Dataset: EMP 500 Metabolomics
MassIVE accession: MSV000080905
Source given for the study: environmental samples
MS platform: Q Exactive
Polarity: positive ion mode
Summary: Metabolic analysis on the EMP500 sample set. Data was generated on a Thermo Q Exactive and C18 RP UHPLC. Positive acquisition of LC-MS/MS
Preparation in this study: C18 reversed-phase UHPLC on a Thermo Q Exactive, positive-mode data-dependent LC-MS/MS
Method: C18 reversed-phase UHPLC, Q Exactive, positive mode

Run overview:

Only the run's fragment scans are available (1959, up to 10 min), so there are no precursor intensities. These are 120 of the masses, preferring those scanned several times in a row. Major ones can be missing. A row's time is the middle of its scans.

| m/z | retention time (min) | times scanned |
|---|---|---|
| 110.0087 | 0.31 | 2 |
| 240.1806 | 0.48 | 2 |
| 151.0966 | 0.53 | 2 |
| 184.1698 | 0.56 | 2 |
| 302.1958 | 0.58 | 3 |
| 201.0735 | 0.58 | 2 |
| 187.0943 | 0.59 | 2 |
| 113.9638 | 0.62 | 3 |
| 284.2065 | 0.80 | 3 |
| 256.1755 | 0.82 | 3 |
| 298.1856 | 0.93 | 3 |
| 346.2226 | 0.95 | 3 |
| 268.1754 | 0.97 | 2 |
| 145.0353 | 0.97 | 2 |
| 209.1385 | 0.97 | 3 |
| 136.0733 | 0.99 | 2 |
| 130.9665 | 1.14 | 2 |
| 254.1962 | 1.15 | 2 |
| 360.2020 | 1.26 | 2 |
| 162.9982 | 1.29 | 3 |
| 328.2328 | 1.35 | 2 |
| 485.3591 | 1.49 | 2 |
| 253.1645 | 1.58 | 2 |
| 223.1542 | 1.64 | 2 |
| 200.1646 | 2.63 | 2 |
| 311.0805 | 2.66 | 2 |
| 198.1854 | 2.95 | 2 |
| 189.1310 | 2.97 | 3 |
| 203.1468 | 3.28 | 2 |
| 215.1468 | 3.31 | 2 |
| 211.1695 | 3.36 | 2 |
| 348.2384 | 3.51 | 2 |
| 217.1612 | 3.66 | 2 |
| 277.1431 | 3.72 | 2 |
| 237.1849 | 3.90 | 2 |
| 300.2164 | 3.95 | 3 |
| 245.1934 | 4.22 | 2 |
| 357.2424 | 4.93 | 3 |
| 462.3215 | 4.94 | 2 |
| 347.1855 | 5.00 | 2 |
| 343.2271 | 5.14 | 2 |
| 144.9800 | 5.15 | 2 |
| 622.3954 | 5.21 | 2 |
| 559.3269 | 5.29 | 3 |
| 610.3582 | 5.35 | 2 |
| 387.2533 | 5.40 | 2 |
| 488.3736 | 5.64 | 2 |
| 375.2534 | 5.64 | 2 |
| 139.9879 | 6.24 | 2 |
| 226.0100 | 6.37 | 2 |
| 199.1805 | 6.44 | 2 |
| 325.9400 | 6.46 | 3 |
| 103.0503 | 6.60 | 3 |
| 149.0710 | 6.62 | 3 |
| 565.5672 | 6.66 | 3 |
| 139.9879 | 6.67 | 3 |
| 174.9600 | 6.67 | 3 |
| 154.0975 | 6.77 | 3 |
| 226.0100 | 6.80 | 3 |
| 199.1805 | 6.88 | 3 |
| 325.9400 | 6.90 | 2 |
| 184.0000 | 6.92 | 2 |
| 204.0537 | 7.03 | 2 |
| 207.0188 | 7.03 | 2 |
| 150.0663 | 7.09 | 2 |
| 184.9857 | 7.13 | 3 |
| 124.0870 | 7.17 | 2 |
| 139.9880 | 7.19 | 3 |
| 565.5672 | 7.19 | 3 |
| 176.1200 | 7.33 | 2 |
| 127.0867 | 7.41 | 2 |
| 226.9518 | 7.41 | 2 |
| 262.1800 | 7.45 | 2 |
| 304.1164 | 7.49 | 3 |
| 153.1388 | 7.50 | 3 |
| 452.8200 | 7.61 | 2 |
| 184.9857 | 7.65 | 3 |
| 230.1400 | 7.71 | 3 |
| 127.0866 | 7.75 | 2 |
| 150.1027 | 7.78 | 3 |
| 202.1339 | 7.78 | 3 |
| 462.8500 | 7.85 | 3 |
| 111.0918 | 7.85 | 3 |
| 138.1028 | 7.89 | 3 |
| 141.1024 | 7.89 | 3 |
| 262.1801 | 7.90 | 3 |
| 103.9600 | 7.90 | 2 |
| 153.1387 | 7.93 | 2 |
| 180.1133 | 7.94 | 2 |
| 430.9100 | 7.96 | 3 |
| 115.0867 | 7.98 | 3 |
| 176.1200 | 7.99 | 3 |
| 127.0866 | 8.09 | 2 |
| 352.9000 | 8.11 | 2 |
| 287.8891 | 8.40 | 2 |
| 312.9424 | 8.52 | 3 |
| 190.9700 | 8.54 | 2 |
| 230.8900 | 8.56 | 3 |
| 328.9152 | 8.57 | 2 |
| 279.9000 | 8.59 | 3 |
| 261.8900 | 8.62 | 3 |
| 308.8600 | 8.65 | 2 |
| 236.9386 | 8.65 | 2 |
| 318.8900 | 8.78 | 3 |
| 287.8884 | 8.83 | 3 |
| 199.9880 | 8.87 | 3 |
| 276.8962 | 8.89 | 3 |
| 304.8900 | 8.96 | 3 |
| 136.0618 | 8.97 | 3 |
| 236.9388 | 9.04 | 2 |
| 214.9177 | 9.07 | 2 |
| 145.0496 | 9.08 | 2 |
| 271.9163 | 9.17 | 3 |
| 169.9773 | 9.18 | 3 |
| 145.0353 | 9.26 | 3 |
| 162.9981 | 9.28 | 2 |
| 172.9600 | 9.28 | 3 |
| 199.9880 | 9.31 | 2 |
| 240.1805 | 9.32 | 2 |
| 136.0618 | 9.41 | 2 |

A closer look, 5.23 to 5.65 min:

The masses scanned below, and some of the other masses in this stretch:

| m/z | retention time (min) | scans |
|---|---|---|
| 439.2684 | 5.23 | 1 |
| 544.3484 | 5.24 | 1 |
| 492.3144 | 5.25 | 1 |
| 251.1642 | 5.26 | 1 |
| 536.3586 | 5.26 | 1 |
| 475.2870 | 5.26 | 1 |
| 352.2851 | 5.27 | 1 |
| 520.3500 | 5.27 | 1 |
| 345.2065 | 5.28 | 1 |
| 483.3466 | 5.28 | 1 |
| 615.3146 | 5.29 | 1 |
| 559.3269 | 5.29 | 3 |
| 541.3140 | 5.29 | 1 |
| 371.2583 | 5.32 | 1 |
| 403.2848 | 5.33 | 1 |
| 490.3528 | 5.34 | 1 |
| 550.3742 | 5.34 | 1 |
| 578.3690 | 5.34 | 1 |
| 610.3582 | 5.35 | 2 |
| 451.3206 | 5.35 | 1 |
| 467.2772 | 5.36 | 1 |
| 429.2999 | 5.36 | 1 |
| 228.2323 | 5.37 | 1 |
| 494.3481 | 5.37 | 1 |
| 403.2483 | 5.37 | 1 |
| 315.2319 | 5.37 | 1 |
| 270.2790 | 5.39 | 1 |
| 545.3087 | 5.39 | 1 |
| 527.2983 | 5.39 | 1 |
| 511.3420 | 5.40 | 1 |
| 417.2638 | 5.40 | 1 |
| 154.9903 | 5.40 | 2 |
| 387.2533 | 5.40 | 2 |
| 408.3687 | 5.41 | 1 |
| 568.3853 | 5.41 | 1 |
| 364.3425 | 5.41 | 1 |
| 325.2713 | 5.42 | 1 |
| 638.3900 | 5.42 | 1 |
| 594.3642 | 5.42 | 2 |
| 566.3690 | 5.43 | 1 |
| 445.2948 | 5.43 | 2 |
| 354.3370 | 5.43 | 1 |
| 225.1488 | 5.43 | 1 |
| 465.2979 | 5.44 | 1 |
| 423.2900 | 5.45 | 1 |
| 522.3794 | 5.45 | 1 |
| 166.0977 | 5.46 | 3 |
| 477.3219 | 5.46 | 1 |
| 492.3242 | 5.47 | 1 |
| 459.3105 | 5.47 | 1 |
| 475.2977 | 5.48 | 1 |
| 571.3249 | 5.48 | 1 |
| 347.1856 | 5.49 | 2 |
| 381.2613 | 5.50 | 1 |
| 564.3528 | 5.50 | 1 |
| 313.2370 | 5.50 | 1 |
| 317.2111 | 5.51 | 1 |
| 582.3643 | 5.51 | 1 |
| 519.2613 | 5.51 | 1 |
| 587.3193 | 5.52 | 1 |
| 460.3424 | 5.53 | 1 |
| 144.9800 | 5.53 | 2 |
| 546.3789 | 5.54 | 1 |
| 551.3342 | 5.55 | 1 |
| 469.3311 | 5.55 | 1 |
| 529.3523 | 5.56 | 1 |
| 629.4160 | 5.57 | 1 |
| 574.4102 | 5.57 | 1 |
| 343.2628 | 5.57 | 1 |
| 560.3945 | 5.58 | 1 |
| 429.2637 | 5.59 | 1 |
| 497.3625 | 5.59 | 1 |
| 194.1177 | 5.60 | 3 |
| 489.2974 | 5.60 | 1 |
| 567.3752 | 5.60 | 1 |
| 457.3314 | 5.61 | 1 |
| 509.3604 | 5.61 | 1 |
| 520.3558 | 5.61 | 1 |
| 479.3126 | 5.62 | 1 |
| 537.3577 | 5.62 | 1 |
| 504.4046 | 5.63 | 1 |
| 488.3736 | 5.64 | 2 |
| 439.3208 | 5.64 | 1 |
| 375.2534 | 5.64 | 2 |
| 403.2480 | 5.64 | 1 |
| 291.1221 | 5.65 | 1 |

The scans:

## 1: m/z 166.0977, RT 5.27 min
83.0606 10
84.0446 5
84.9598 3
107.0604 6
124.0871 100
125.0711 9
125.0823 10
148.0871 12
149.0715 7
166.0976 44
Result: C8H12N3O+; most likely C8H11N3O as [M+H]+. No structure assigned. Confidence 0.88.
Peak assignments:
- 166.0976 = C8H12N3O+ precursor
- 149.0715 = C8H9N2O+ loss of NH3
- 148.0871 = C8H10N3+ loss of H2O
- 125.0711 = C6H9N2O+ loss of C2H3N
- 124.0871 = C6H10N3+ loss of C2H2O
- 107.0604 = C6H7N2+ loss of C2H5NO
- 84.0446 = C4H6NO+ loss of C4H6N2
- 83.0606 = C4H7N2+ loss of C4H5NO
Structure candidates for C8H11N3O [M+H]+, most likely first:
- N-(2,5-dimethylpyrimidin-4-yl)acetamide, CC(=O)Nc1nc(C)ncc1C (in silico), p=0.09
- CC(=O)Nc1cnc(C)nc1C (in silico), p=0.04
- CC(=O)Nc1nc(C)cnc1C (in silico), p=0.04
- something else, p=0.83

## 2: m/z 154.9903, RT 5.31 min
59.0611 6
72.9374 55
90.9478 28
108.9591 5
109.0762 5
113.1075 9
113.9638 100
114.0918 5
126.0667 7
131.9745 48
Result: Likely inorganic or metal-containing ion. Confidence 0.80.

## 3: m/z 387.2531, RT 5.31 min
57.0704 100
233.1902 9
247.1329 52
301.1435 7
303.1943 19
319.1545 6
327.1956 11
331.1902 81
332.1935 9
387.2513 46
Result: Tentative composition C24H35O4+. Confidence 0.87.
Peak assignments:
- 387.2513 = C24H35O4+ precursor
- 331.1902 = C20H27O4+ loss of C4H8
- 327.1956 = C21H27O3+ loss of C3H8O
- 303.1943 = C19H27O3+ loss of C5H8O
- 301.1435 = C18H21O4+ loss of C6H14
- 247.1329 = C15H19O3+ loss of C9H16O
- 233.1902 = C16H25O+ loss of C8H10O3
- 57.0704 = C4H9+

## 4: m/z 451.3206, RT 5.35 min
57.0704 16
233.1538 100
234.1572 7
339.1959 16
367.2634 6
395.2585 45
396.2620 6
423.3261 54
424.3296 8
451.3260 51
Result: Neutral losses: CO to 423.3261, C4H8 to 395.2585. Candidate ion formulas, none certain: C30H43O3+, score 0.70. If C30H43O3+: fragments: 423.3261 C29H43O2+, 395.2585 C26H35O3+, 367.2634 C25H35O2+, 339.1959 C22H27O3+, 233.1538 C15H21O2+, 57.0704 C4H9+.

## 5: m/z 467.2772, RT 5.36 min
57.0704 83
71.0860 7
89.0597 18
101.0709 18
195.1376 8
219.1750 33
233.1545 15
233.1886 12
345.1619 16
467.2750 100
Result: C27H40NaO5+; most likely C27H40O5 as [M+Na]+. No structure assigned. Another ion of the same compound would help confirm this. Confidence 0.75.
Peak assignments:
- 467.2750 = C27H40NaO5+ precursor
- 233.1886 = C14H26NaO+
- 233.1545 = C15H21O2+
- 219.1750 = C15H23O+
- 195.1376 = C12H19O2+
- 71.0860 = C5H11+
- 57.0704 = C4H9+

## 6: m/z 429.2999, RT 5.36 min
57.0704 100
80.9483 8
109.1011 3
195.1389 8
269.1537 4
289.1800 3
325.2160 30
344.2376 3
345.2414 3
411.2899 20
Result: Composition C27H41O4+; not identified further. Confidence 0.95.
Peak assignments:
- 411.2899 = C27H39O3+ loss of H2O
- 325.2160 = C22H29O2+ loss of C5H12O2
- 195.1389 = C12H19O2+
- 57.0704 = C4H9+

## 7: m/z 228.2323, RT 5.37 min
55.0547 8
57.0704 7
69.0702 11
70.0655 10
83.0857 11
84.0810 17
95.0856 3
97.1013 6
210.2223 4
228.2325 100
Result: C14H30NO+; most likely C14H29NO as [M+H]+. No structure assigned. Confidence 0.88.
Peak assignments:
- 228.2325 = C14H30NO+ precursor
- 210.2223 = C14H28N+ loss of H2O
- 97.1013 = C7H13+ loss of C7H17NO
- 95.0856 = C7H11+
- 84.0810 = C5H10N+ loss of C9H20O
- 83.0857 = C6H11+ loss of C8H19NO
- 70.0655 = C4H8N+ loss of C10H22O
- 69.0702 = C5H9+ loss of C9H21NO
- 57.0704 = C4H9+ loss of C10H21NO
- 55.0547 = C4H7+ loss of C10H23NO

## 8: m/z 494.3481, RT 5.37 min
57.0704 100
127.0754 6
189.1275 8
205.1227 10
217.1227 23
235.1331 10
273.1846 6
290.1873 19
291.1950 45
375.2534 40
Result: Candidate ion formulas, none certain: C28H48NO6+, score 0.72. Top candidate: [M+H]+ of C28H47NO6. If C28H48NO6+: fragment formulas: 375.2534 C23H35O4+, 291.1950 C18H27O3+, 273.1846 C18H25O2+, 235.1331 C14H19O3+, 217.1227 C14H17O2+, 205.1227 C13H17O2+, 189.1275 C13H17O+, 127.0754 C7H11O2+, 57.0704 C4H9+.

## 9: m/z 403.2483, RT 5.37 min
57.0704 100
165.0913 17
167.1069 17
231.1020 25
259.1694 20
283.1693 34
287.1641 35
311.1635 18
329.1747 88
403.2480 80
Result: Composition C24H35O5+; not identified further. Confidence 1.00.
Peak assignments:
- 403.2480 = C24H35O5+ precursor
- 329.1747 = C20H25O4+ loss of C4H10O
- 287.1641 = C18H23O3+ loss of C6H12O2
- 283.1693 = C19H23O2+ loss of C5H12O3
- 259.1694 = C17H23O2+ loss of C7H12O3
- 231.1020 = C14H15O3+ loss of C10H20O2
- 167.1069 = C10H15O2+
- 165.0913 = C10H13O2+
- 57.0704 = C4H9+

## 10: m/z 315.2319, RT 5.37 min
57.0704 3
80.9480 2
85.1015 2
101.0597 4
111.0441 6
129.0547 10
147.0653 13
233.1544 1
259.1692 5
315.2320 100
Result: Composition C21H31O2+; not identified further. This scan alone may not settle the call.

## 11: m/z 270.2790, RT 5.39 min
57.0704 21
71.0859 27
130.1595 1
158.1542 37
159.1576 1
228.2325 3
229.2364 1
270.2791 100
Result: C17H36NO+; most likely C17H35NO as [M+H]+. No structure assigned. Confidence 0.97.
Peak assignments:
- 270.2791 = C17H36NO+ precursor
- 228.2325 = C14H30NO+ loss of C3H6
- 158.1542 = C9H20NO+ loss of C8H16
- 71.0859 = C5H11+ loss of C12H25NO
- 57.0704 = C4H9+
Structure candidates for C17H35NO [M+H]+, most likely first:
- N,N-bis(2-ethylhexyl)formamide, CCCCC(CC)CN(C=O)CC(CC)CCCC, p=0.28
- N,N-dioctylformamide, CCCCCCCCN(C=O)CCCCCCCC, p=0.06
- N-octylnonanamide, CCCCCCCCNC(=O)CCCCCCCC, p=0.04
- something else, p=0.62

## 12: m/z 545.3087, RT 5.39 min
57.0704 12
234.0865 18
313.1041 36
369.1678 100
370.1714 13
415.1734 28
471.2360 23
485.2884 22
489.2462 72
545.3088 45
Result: C29H46NaO8+; most likely C29H46O8 as [M+Na]+. No structure assigned. Confidence 0.97.
Peak assignments:
- 545.3088 = C29H46NaO8+ precursor
- 489.2462 = C25H38NaO8+ loss of C4H8
- 485.2884 = C27H42NaO6+ loss of C2H4O2
- 471.2360 = C25H36NaO7+ loss of C4H10O
- 415.1734 = C21H28NaO7+ loss of C8H18O
- 369.1678 = C20H26NaO5+ loss of C9H20O3
- 313.1041 = C16H18NaO5+
- 234.0865 = C11H15NaO4+•
- 57.0704 = C4H9+

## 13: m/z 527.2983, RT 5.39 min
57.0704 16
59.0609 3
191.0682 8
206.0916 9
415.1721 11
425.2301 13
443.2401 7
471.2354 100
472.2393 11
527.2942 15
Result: C29H44NaO7+; most likely C29H44O7 as [M+Na]+. No structure assigned. Confidence 0.90.
Peak assignments:
- 527.2942 = C29H44NaO7+ precursor
- 471.2354 = C25H36NaO7+ loss of C4H8
- 443.2401 = C24H36NaO6+ loss of C5H8O
- 425.2301 = C24H34NaO5+ loss of C5H10O2
- 415.1721 = C21H28NaO7+ loss of C8H16
- 191.0682 = C9H12NaO3+
- 57.0704 = C4H9+

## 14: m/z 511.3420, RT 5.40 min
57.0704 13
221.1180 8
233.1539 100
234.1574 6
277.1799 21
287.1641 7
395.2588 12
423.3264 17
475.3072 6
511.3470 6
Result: C32H47O5+; most likely C32H46O5 as [M+H]+. No structure assigned. Confidence 0.92.
Peak assignments:
- 511.3470 = C32H47O5+ precursor
- 423.3264 = C29H43O2+ loss of C3H4O3
- 395.2588 = C26H35O3+ loss of C6H12O2
- 287.1641 = C18H23O3+
- 277.1799 = C17H25O3+
- 233.1539 = C15H21O2+
- 221.1180 = C13H17O3+
- 57.0704 = C4H9+

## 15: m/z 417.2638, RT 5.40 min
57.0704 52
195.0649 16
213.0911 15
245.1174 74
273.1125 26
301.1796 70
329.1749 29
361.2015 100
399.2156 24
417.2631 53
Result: Tentative composition C25H37O5+. Confidence 0.80.
Peak assignments:
- 417.2631 = C25H37O5+ precursor
- 361.2015 = C21H29O5+ loss of C4H8
- 329.1749 = C20H25O4+ loss of C5H12O
- 301.1796 = C19H25O3+ loss of C6H12O2
- 273.1125 = C16H17O4+ loss of C9H20O
- 245.1174 = C15H17O3+ loss of C10H20O2
- 213.0911 = C14H13O2+
- 195.0649 = C10H11O4+
- 57.0704 = C4H9+

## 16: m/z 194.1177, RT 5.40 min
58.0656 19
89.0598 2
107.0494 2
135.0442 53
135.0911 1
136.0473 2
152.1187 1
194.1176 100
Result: C11H16NO2+; most likely C11H16NO2 as [M]+. No structure assigned. Confidence 0.88.
Peak assignments:
- 194.1176 = C11H16NO2+ precursor
- 135.0442 = C8H7O2+ loss of C3H9N
- 107.0494 = C7H7O+ loss of C4H9NO
- 58.0656 = C3H8N+ loss of C8H8O2
Structure candidates for C11H16NO2 [M]+, most likely first:
- (4-carboxyphenyl)methyl-trimethylazanium, C[N+](C)(C)Cc1ccc(C(=O)O)cc1, p=0.57
- (3-carboxyphenyl)methyl-trimethylazanium, C[N+](C)(C)Cc1cccc(C(=O)O)c1, p=0.06
- something else, p=0.37

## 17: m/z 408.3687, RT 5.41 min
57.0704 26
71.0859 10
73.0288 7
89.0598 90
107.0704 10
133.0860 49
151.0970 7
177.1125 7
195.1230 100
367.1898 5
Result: [M+NH4]+ of C22H46O5; a weak lead is 2-[2-[2-(2-tetradecoxyethoxy)ethoxy]ethoxy]ethanol, CCCCCCCCCCCCCCOCCOCCOCCOCCO or something close to it. Confidence 0.63. Likely class: Organooxygen compounds.
Peak assignments:
- 195.1230 = C8H19O5+
- 151.0970 = C6H15O4+
- 107.0704 = C4H11O3+
- 73.0288 = C3H5O2+
- 71.0859 = C5H11+
- 57.0704 = C4H9+

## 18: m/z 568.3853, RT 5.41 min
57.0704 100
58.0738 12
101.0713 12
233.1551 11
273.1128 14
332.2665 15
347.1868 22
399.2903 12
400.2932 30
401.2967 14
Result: Tentative composition C31H54NO8+. Another ion of the same compound would help confirm this. Confidence 0.82.
Peak assignments:
- 273.1128 = C16H17O4+
- 233.1551 = C15H21O2+
- 57.0704 = C4H9+

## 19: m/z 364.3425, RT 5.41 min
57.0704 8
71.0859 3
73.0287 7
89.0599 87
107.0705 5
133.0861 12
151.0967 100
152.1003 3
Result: [M+NH4]+ of C20H42O4; a weak lead is 2-[2-(2-tetradecoxyethoxy)ethoxy]ethanol, CCCCCCCCCCCCCCOCCOCCOCCO or something close to it. Confidence 0.59.
Peak assignments:
- 151.0967 = C6H15O4+
- 107.0705 = C4H11O3+
- 73.0287 = C3H5O2+
- 57.0704 = C4H9+

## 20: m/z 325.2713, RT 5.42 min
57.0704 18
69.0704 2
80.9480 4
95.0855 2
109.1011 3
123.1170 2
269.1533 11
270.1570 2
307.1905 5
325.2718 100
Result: C18H38NaO3+; most likely C18H38O3 as [M+Na]+. No structure assigned. Another ion of the same compound would help confirm this. Confidence 0.72.
Peak assignments:
- 325.2718 = C18H38NaO3+ precursor
- 123.1170 = C9H15+
- 109.1011 = C8H13+
- 95.0855 = C7H11+
- 69.0704 = C5H9+
- 57.0704 = C4H9+

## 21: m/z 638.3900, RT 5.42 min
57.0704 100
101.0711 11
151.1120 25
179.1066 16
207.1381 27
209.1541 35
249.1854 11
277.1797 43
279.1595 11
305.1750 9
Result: Low-mass fragments fit 151.1120 C10H15O+, 101.0711 C4H9N2O+, 57.0704 C4H9+.

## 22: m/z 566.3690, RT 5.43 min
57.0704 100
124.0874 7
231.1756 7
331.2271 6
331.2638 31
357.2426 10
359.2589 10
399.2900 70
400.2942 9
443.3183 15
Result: C31H52NO8+; most likely C31H48O8 as [M+NH4]+. No structure assigned. Another ion of the same compound would help confirm this. Confidence 0.91.
Peak assignments:
- 443.3183 = C28H43O4+ loss of C3H9NO4
- 399.2900 = C26H39O3+ loss of C5H13NO5
- 359.2589 = C23H35O3+
- 357.2426 = C23H33O3+
- 331.2638 = C22H35O2+
- 331.2271 = C21H31O3+
- 231.1756 = C16H23O+
- 57.0704 = C4H9+

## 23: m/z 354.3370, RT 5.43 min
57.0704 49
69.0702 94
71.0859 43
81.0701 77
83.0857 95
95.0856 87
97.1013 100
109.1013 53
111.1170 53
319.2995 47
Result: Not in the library, but it fragments like FA 22:1 amide offset by +15.9949 = +O. That gives C22H43NO2 ([M+H]+). Probably an extra oxygen (hydroxylated or oxidized form); the site is not known. Treat the relationship as a lead only.
Peak assignments:
- 319.2995 = C22H39O+ loss of H2O + NH3
- 111.1170 = C8H15+
- 109.1013 = C8H13+
- 97.1013 = C7H13+
- 95.0856 = C7H11+
- 83.0857 = C6H11+
- 81.0701 = C6H9+
- 71.0859 = C5H11+
- 69.0702 = C5H9+
- 57.0704 = C4H9+

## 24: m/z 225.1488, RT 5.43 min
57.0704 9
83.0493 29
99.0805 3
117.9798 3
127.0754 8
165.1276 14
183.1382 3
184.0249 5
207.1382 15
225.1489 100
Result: Composition C13H21O3+; not identified further. Confidence 1.00.
Peak assignments:
- 225.1489 = C13H21O3+ precursor
- 207.1382 = C13H19O2+ loss of H2O
- 183.1382 = C11H19O2+ loss of C2H2O
- 165.1276 = C11H17O+ loss of C2H4O2
- 127.0754 = C7H11O2+ loss of C6H10O
- 99.0805 = C6H11O+ loss of C7H10O2
- 83.0493 = C5H7O+ loss of C8H14O2
- 57.0704 = C4H9+ loss of C9H12O3

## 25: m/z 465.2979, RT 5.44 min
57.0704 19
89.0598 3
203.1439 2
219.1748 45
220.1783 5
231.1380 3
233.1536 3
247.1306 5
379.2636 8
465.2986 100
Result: Tentative composition C28H42NaO4+. Confidence 0.62.
Peak assignments:
- 465.2986 = C28H42NaO4+ precursor
- 379.2636 = C26H35O2+
- 247.1306 = C13H20NaO3+
- 233.1536 = C15H21O2+
- 231.1380 = C15H19O2+
- 219.1748 = C15H23O+
- 203.1439 = C14H19O+
- 57.0704 = C4H9+

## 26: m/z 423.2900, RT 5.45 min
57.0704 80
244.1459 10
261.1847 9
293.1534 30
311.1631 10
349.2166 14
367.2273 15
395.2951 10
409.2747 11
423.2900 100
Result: Tentative composition C28H39O3+. Confidence 0.64.
Peak assignments:
- 423.2900 = C28H39O3+ precursor
- 409.2747 = C27H37O3+ loss of CH2
- 395.2951 = C27H39O2+ loss of CO
- 367.2273 = C24H31O3+ loss of C4H8
- 349.2166 = C24H29O2+ loss of C4H10O
- 311.1631 = C20H23O3+ loss of C8H16
- 293.1534 = C20H21O2+ loss of C8H18O
- 261.1847 = C17H25O2+ loss of C11H14O
- 244.1459 = C16H20O2+•
- 57.0704 = C4H9+

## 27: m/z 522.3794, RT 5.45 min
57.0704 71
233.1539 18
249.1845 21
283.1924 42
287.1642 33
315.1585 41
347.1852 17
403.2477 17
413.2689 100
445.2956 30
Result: Tentative composition C30H52NO6+.

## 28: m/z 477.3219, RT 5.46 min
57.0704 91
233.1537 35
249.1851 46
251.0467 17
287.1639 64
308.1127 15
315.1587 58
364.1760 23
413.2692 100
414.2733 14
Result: Low-mass fragments fit 57.0704 C4H9+.

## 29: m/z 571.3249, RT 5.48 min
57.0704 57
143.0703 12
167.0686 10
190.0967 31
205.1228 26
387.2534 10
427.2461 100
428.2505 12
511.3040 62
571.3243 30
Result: Comes out with scan 22, and together they fit one molecule, C31H48O8, as [M+NH4]+ there and [M+Na]+ here. The ion is then C31H48NaO8+.
Peak assignments:
- 571.3243 = C31H48NaO8+ precursor
- 511.3040 = C29H44NaO6+ loss of C2H4O2
- 387.2534 = C24H35O4+ loss of C7H13NaO4
- 205.1228 = C13H17O2+
- 167.0686 = C7H12NaO3+
- 143.0703 = C7H11O3+
- 57.0704 = C4H9+

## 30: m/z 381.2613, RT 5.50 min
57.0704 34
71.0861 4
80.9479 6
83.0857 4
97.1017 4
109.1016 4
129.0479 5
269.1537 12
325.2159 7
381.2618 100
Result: Tentative composition C20H38NaO5+. Another ion of the same compound would help confirm this. Confidence 0.89.
Peak assignments:
- 381.2618 = C20H38NaO5+ precursor
- 109.1016 = C8H13+
- 97.1017 = C7H13+
- 83.0857 = C6H11+
- 71.0861 = C5H11+
- 57.0704 = C4H9+

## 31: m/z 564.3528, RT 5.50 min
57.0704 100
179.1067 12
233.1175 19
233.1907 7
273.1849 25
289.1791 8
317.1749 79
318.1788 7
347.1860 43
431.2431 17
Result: C31H50NO8+; most likely C31H46O8 as [M+NH4]+. No structure assigned. Confidence 0.97.
Peak assignments:
- 431.2431 = C25H35O6+ loss of C6H15NO2
- 347.1860 = C20H27O5+
- 317.1749 = C19H25O4+
- 289.1791 = C18H25O3+
- 273.1849 = C18H25O2+
- 233.1907 = C16H25O+
- 233.1175 = C14H17O3+
- 179.1067 = C11H15O2+
- 57.0704 = C4H9+

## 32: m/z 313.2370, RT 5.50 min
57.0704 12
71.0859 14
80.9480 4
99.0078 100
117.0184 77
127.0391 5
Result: C18H33O4+; most likely C18H32O4 as [M+H]+. No structure assigned. Confidence 0.99. Likely class: Fatty Acyls.
Peak assignments:
- 127.0391 = C6H7O3+ loss of C12H26O
- 117.0184 = C4H5O4+ loss of C14H28
- 99.0078 = C4H3O3+
- 71.0859 = C5H11+
- 57.0704 = C4H9+
Structure candidates for C18H32O4 [M+H]+, most likely first:
- 4-O-dodecyl 1-O-ethyl (Z)-but-2-enedioate, CCCCCCCCCCCCOC(=O)C=CC(=O)OCC, p=0.44
- 4-O-nonyl 1-O-pentyl (E)-but-2-enedioate, CCCCCCCCCOC(=O)C=CC(=O)OCCCCC, p=0.07
- diheptyl (Z)-but-2-enedioate, CCCCCCCOC(=O)C=CC(=O)OCCCCCCC, p=0.05
- 4-O-(2-ethylhexyl) 1-O-hexyl (Z)-but-2-enedioate, CCCCCCOC(=O)C=CC(=O)OCC(CC)CCCC, p=0.05
- something else, p=0.39

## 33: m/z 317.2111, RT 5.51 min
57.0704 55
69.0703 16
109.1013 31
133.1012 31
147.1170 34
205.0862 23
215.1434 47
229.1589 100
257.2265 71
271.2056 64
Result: Composition C20H29O3+; not identified further. Confidence 1.00.
Peak assignments:
- 271.2056 = C19H27O+ loss of CH2O2
- 229.1589 = C16H21O+ loss of C4H8O2
- 215.1434 = C15H19O+ loss of C5H10O2
- 205.0862 = C12H13O3+ loss of C8H16
- 147.1170 = C11H15+ loss of C9H14O3
- 133.1012 = C10H13+ loss of C10H16O3
- 109.1013 = C8H13+
- 69.0703 = C5H9+
- 57.0704 = C4H9+

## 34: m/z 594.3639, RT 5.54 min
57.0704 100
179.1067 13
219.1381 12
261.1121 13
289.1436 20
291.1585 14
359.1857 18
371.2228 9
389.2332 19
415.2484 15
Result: C32H52NO9+; most likely C32H48O9 as [M+NH4]+. No structure assigned. Confidence 0.97.
Peak assignments:
- 415.2484 = C25H35O5+ loss of C7H17NO4
- 389.2332 = C23H33O5+
- 371.2228 = C23H31O4+
- 359.1857 = C21H27O5+
- 291.1585 = C17H23O4+
- 289.1436 = C17H21O4+
- 261.1121 = C15H17O4+
- 219.1381 = C14H19O2+
- 179.1067 = C11H15O2+
- 57.0704 = C4H9+

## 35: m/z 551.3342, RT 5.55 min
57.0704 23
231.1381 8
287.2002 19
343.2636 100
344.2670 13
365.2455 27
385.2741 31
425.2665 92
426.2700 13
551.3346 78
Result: C32H48NaO6+; most likely C32H48O6 as [M+Na]+. No structure assigned. Confidence 0.96.
Peak assignments:
- 551.3346 = C32H48NaO6+ precursor
- 425.2665 = C25H38NaO4+ loss of C7H10O2
- 385.2741 = C25H37O3+ loss of C7H11NaO3
- 365.2455 = C23H34NaO2+ loss of C9H14O4
- 343.2636 = C23H35O2+
- 287.2002 = C19H27O2+
- 231.1381 = C15H19O2+
- 57.0704 = C4H9+

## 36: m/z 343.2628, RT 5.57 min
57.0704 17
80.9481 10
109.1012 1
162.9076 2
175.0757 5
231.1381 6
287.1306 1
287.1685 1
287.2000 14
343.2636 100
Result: C23H35O2+; most likely C23H34O2 as [M+H]+. No structure assigned. Confidence 0.90.
Peak assignments:
- 343.2636 = C23H35O2+ precursor
- 287.2000 = C19H27O2+ loss of C4H8
- 231.1381 = C15H19O2+ loss of C8H16
- 175.0757 = C11H11O2+ loss of C12H24
- 109.1012 = C8H13+
- 57.0704 = C4H9+

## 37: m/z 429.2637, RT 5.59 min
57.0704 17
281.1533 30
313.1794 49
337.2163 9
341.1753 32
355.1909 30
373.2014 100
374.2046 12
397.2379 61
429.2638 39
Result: Composition C26H37O5+; not identified further. Confidence 0.95.
Peak assignments:
- 429.2638 = C26H37O5+ precursor
- 397.2379 = C25H33O4+ loss of CH4O
- 373.2014 = C22H29O5+ loss of C4H8
- 355.1909 = C22H27O4+ loss of C4H10O
- 341.1753 = C21H25O4+ loss of C5H12O
- 337.2163 = C23H29O2+ loss of C3H8O3
- 313.1794 = C20H25O3+ loss of C6H12O2
- 281.1533 = C19H21O2+ loss of C7H16O3
- 57.0704 = C4H9+

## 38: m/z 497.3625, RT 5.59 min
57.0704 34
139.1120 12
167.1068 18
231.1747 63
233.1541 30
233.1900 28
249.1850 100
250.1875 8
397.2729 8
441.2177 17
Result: Composition C32H49O4+; not identified further. Confidence 0.94.
Peak assignments:
- 397.2729 = C26H37O3+ loss of C6H12O
- 249.1850 = C16H25O2+
- 233.1900 = C16H25O+
- 233.1541 = C15H21O2+
- 231.1747 = C16H23O+
- 167.1068 = C10H15O2+
- 139.1120 = C9H15O+
- 57.0704 = C4H9+

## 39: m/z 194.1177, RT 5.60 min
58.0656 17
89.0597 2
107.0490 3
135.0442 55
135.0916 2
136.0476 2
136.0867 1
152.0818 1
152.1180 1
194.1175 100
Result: C11H16NO2+; most likely C11H16NO2 as [M]+. No structure assigned. Confidence 0.88.
Peak assignments:
- 194.1175 = C11H16NO2+ precursor
- 135.0442 = C8H7O2+ loss of C3H9N
- 107.0490 = C7H7O+ loss of C4H9NO
- 58.0656 = C3H8N+ loss of C8H8O2
Structure candidates for C11H16NO2 [M]+, most likely first:
- (4-carboxyphenyl)methyl-trimethylazanium, C[N+](C)(C)Cc1ccc(C(=O)O)cc1, p=0.57
- (3-carboxyphenyl)methyl-trimethylazanium, C[N+](C)(C)Cc1cccc(C(=O)O)c1, p=0.06
- something else, p=0.37

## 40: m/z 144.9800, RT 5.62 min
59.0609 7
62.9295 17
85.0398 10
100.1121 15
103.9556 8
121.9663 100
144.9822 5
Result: Likely inorganic or metal-containing ion. This scan alone may not settle the call. Confidence 0.78.

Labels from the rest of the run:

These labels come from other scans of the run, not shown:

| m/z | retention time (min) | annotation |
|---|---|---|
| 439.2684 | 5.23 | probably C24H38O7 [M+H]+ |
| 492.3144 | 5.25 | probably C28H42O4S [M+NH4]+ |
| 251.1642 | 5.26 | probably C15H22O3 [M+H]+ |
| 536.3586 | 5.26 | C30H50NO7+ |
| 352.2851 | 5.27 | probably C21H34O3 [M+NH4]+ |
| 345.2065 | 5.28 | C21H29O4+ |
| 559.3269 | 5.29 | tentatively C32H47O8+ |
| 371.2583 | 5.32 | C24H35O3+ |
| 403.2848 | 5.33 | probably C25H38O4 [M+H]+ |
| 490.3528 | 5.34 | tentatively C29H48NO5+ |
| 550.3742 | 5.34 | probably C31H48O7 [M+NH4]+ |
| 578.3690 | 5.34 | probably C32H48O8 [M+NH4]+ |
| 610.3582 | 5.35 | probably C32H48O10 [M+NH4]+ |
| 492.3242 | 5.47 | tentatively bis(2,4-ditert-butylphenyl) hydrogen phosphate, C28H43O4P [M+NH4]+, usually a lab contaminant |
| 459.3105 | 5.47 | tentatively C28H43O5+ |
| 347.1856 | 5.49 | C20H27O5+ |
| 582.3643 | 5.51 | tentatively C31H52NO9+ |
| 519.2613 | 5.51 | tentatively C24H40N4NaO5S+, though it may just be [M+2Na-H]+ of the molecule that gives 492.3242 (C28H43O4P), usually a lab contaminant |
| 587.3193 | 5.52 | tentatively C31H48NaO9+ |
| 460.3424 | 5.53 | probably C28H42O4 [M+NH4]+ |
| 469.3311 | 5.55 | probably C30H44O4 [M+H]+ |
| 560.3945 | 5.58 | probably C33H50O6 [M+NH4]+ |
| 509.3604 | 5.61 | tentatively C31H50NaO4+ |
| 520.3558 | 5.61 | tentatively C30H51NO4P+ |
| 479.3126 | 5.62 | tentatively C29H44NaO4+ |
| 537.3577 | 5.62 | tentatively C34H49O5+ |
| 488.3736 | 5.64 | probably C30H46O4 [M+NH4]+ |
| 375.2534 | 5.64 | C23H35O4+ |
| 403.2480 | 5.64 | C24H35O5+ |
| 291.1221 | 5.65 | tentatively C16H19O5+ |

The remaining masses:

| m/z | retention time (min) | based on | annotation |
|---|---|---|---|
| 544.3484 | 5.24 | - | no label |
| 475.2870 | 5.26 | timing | probably [M+H]+ of the molecule that gives 492.3144 (C28H42O4S) |
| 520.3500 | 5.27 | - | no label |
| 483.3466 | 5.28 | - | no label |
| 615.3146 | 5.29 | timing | probably [M+Na]+ of the molecule that gives 610.3582 (C32H48O10) |
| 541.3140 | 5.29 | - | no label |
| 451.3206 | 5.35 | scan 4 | no label |
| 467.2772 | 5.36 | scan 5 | probably C27H40O5 [M+Na]+ |
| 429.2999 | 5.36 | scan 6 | C27H41O4+ |
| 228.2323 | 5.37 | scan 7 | probably C14H29NO [M+H]+ |
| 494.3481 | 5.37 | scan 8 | no label |
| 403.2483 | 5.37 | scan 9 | C24H35O5+ |
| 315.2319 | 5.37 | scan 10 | probably C21H31O2+ |
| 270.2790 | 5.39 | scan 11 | probably C17H35NO [M+H]+ |
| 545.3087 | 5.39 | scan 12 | probably C29H46O8 [M+Na]+ |
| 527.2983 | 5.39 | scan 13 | probably C29H44O7 [M+Na]+ |
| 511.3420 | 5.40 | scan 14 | probably C32H46O5 [M+H]+ |
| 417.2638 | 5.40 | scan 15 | tentatively C25H37O5+ |
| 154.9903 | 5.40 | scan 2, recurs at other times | probably an inorganic or metal-containing ion (perhaps background, or a peak's tail) |
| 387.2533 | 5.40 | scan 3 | tentatively C24H35O4+ |
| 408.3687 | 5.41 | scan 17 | tentatively 2-[2-[2-(2-tetradecoxyethoxy)ethoxy]ethoxy]ethanol or an isomer, C22H46O5 [M+NH4]+, usually a lab contaminant |
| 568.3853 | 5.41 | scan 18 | tentatively C31H54NO8+ |
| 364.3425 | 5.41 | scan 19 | tentatively 2-[2-(2-tetradecoxyethoxy)ethoxy]ethanol or an isomer, C20H42O4 [M+NH4]+, usually a lab contaminant |
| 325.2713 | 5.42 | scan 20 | probably C18H38O3 [M+Na]+ |
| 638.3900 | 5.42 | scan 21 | no label |
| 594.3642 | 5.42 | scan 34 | probably C32H48O9 [M+NH4]+ |
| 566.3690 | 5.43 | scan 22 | probably C31H48O8 [M+NH4]+ |
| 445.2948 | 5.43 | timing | probably [M+H]+ of the molecule that gives 467.2772 (C27H40O5) |
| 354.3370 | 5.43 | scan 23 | probably C22H43NO2 [M+H]+ |
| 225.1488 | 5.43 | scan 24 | C13H21O3+ |
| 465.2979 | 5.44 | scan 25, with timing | probably [M+Na]+ of the molecule that gives 460.3424 (C28H42O4) |
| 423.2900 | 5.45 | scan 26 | tentatively C28H39O3+ |
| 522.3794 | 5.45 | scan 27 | tentatively C30H52NO6+ |
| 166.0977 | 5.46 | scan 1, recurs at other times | probably C8H11N3O [M+H]+ (perhaps background, or a peak's tail) |
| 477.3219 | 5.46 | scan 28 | no label |
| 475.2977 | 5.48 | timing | probably [M+H]+ of the molecule that gives 492.3242 (C28H43O4P), usually a lab contaminant |
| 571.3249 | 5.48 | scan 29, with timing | probably [M+Na]+ of the molecule that gives 566.3690 (C31H48O8) |
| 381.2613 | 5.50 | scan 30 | tentatively C20H38NaO5+ |
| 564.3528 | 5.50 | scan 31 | probably C31H46O8 [M+NH4]+ |
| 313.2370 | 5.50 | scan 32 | probably C18H32O4 [M+H]+ |
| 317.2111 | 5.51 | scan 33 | C20H29O3+ |
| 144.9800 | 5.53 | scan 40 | probably an inorganic or metal-containing ion |
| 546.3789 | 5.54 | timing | probably [M+NH4]+ of the molecule that gives 551.3342 (C32H48O6) |
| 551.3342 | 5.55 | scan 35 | probably C32H48O6 [M+Na]+ |
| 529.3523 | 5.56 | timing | probably [M+H]+ of the molecule that gives 551.3342 (C32H48O6) |
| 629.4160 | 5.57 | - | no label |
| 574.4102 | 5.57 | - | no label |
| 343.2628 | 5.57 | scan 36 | probably C23H34O2 [M+H]+ |
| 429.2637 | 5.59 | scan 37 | C26H37O5+ |
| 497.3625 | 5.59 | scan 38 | C32H49O4+ |
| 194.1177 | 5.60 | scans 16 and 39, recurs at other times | probably C11H16NO2 [M]+ (perhaps background, or a peak's tail) |
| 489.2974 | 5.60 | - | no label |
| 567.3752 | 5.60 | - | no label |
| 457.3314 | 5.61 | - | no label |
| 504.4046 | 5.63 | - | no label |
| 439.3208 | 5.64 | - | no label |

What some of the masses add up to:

- At 5.25 min, 2 masses probably come from one molecule, C28H42O4S: 492.3144 [M+NH4]+ and 475.2870 [M+H]+.
- At 5.35 min, 2 masses probably come from one molecule, C32H48O10: 610.3582 [M+NH4]+ and 615.3146 [M+Na]+.
- At 5.36 min, 2 masses probably come from one molecule, C27H40O5: 467.2772 [M+Na]+ and 445.2948 [M+H]+.
- At 5.43 min, 2 masses probably come from one molecule, C31H48O8: 566.3690 [M+NH4]+ and 571.3249 [M+Na]+.
- At 5.47 min, 2 masses probably come from one molecule, tentatively bis(2,4-ditert-butylphenyl) hydrogen phosphate (C28H43O4P), usually a lab contaminant: 492.3242 [M+NH4]+ and 475.2977 [M+H]+.
- At 5.53 min, 2 masses probably come from one molecule, C28H42O4: 460.3424 [M+NH4]+ and 465.2979 [M+Na]+.
- At 5.55 min, 3 masses probably come from one molecule, C32H48O6: 551.3342 [M+Na]+, 529.3523 [M+H]+ and 546.3789 [M+NH4]+.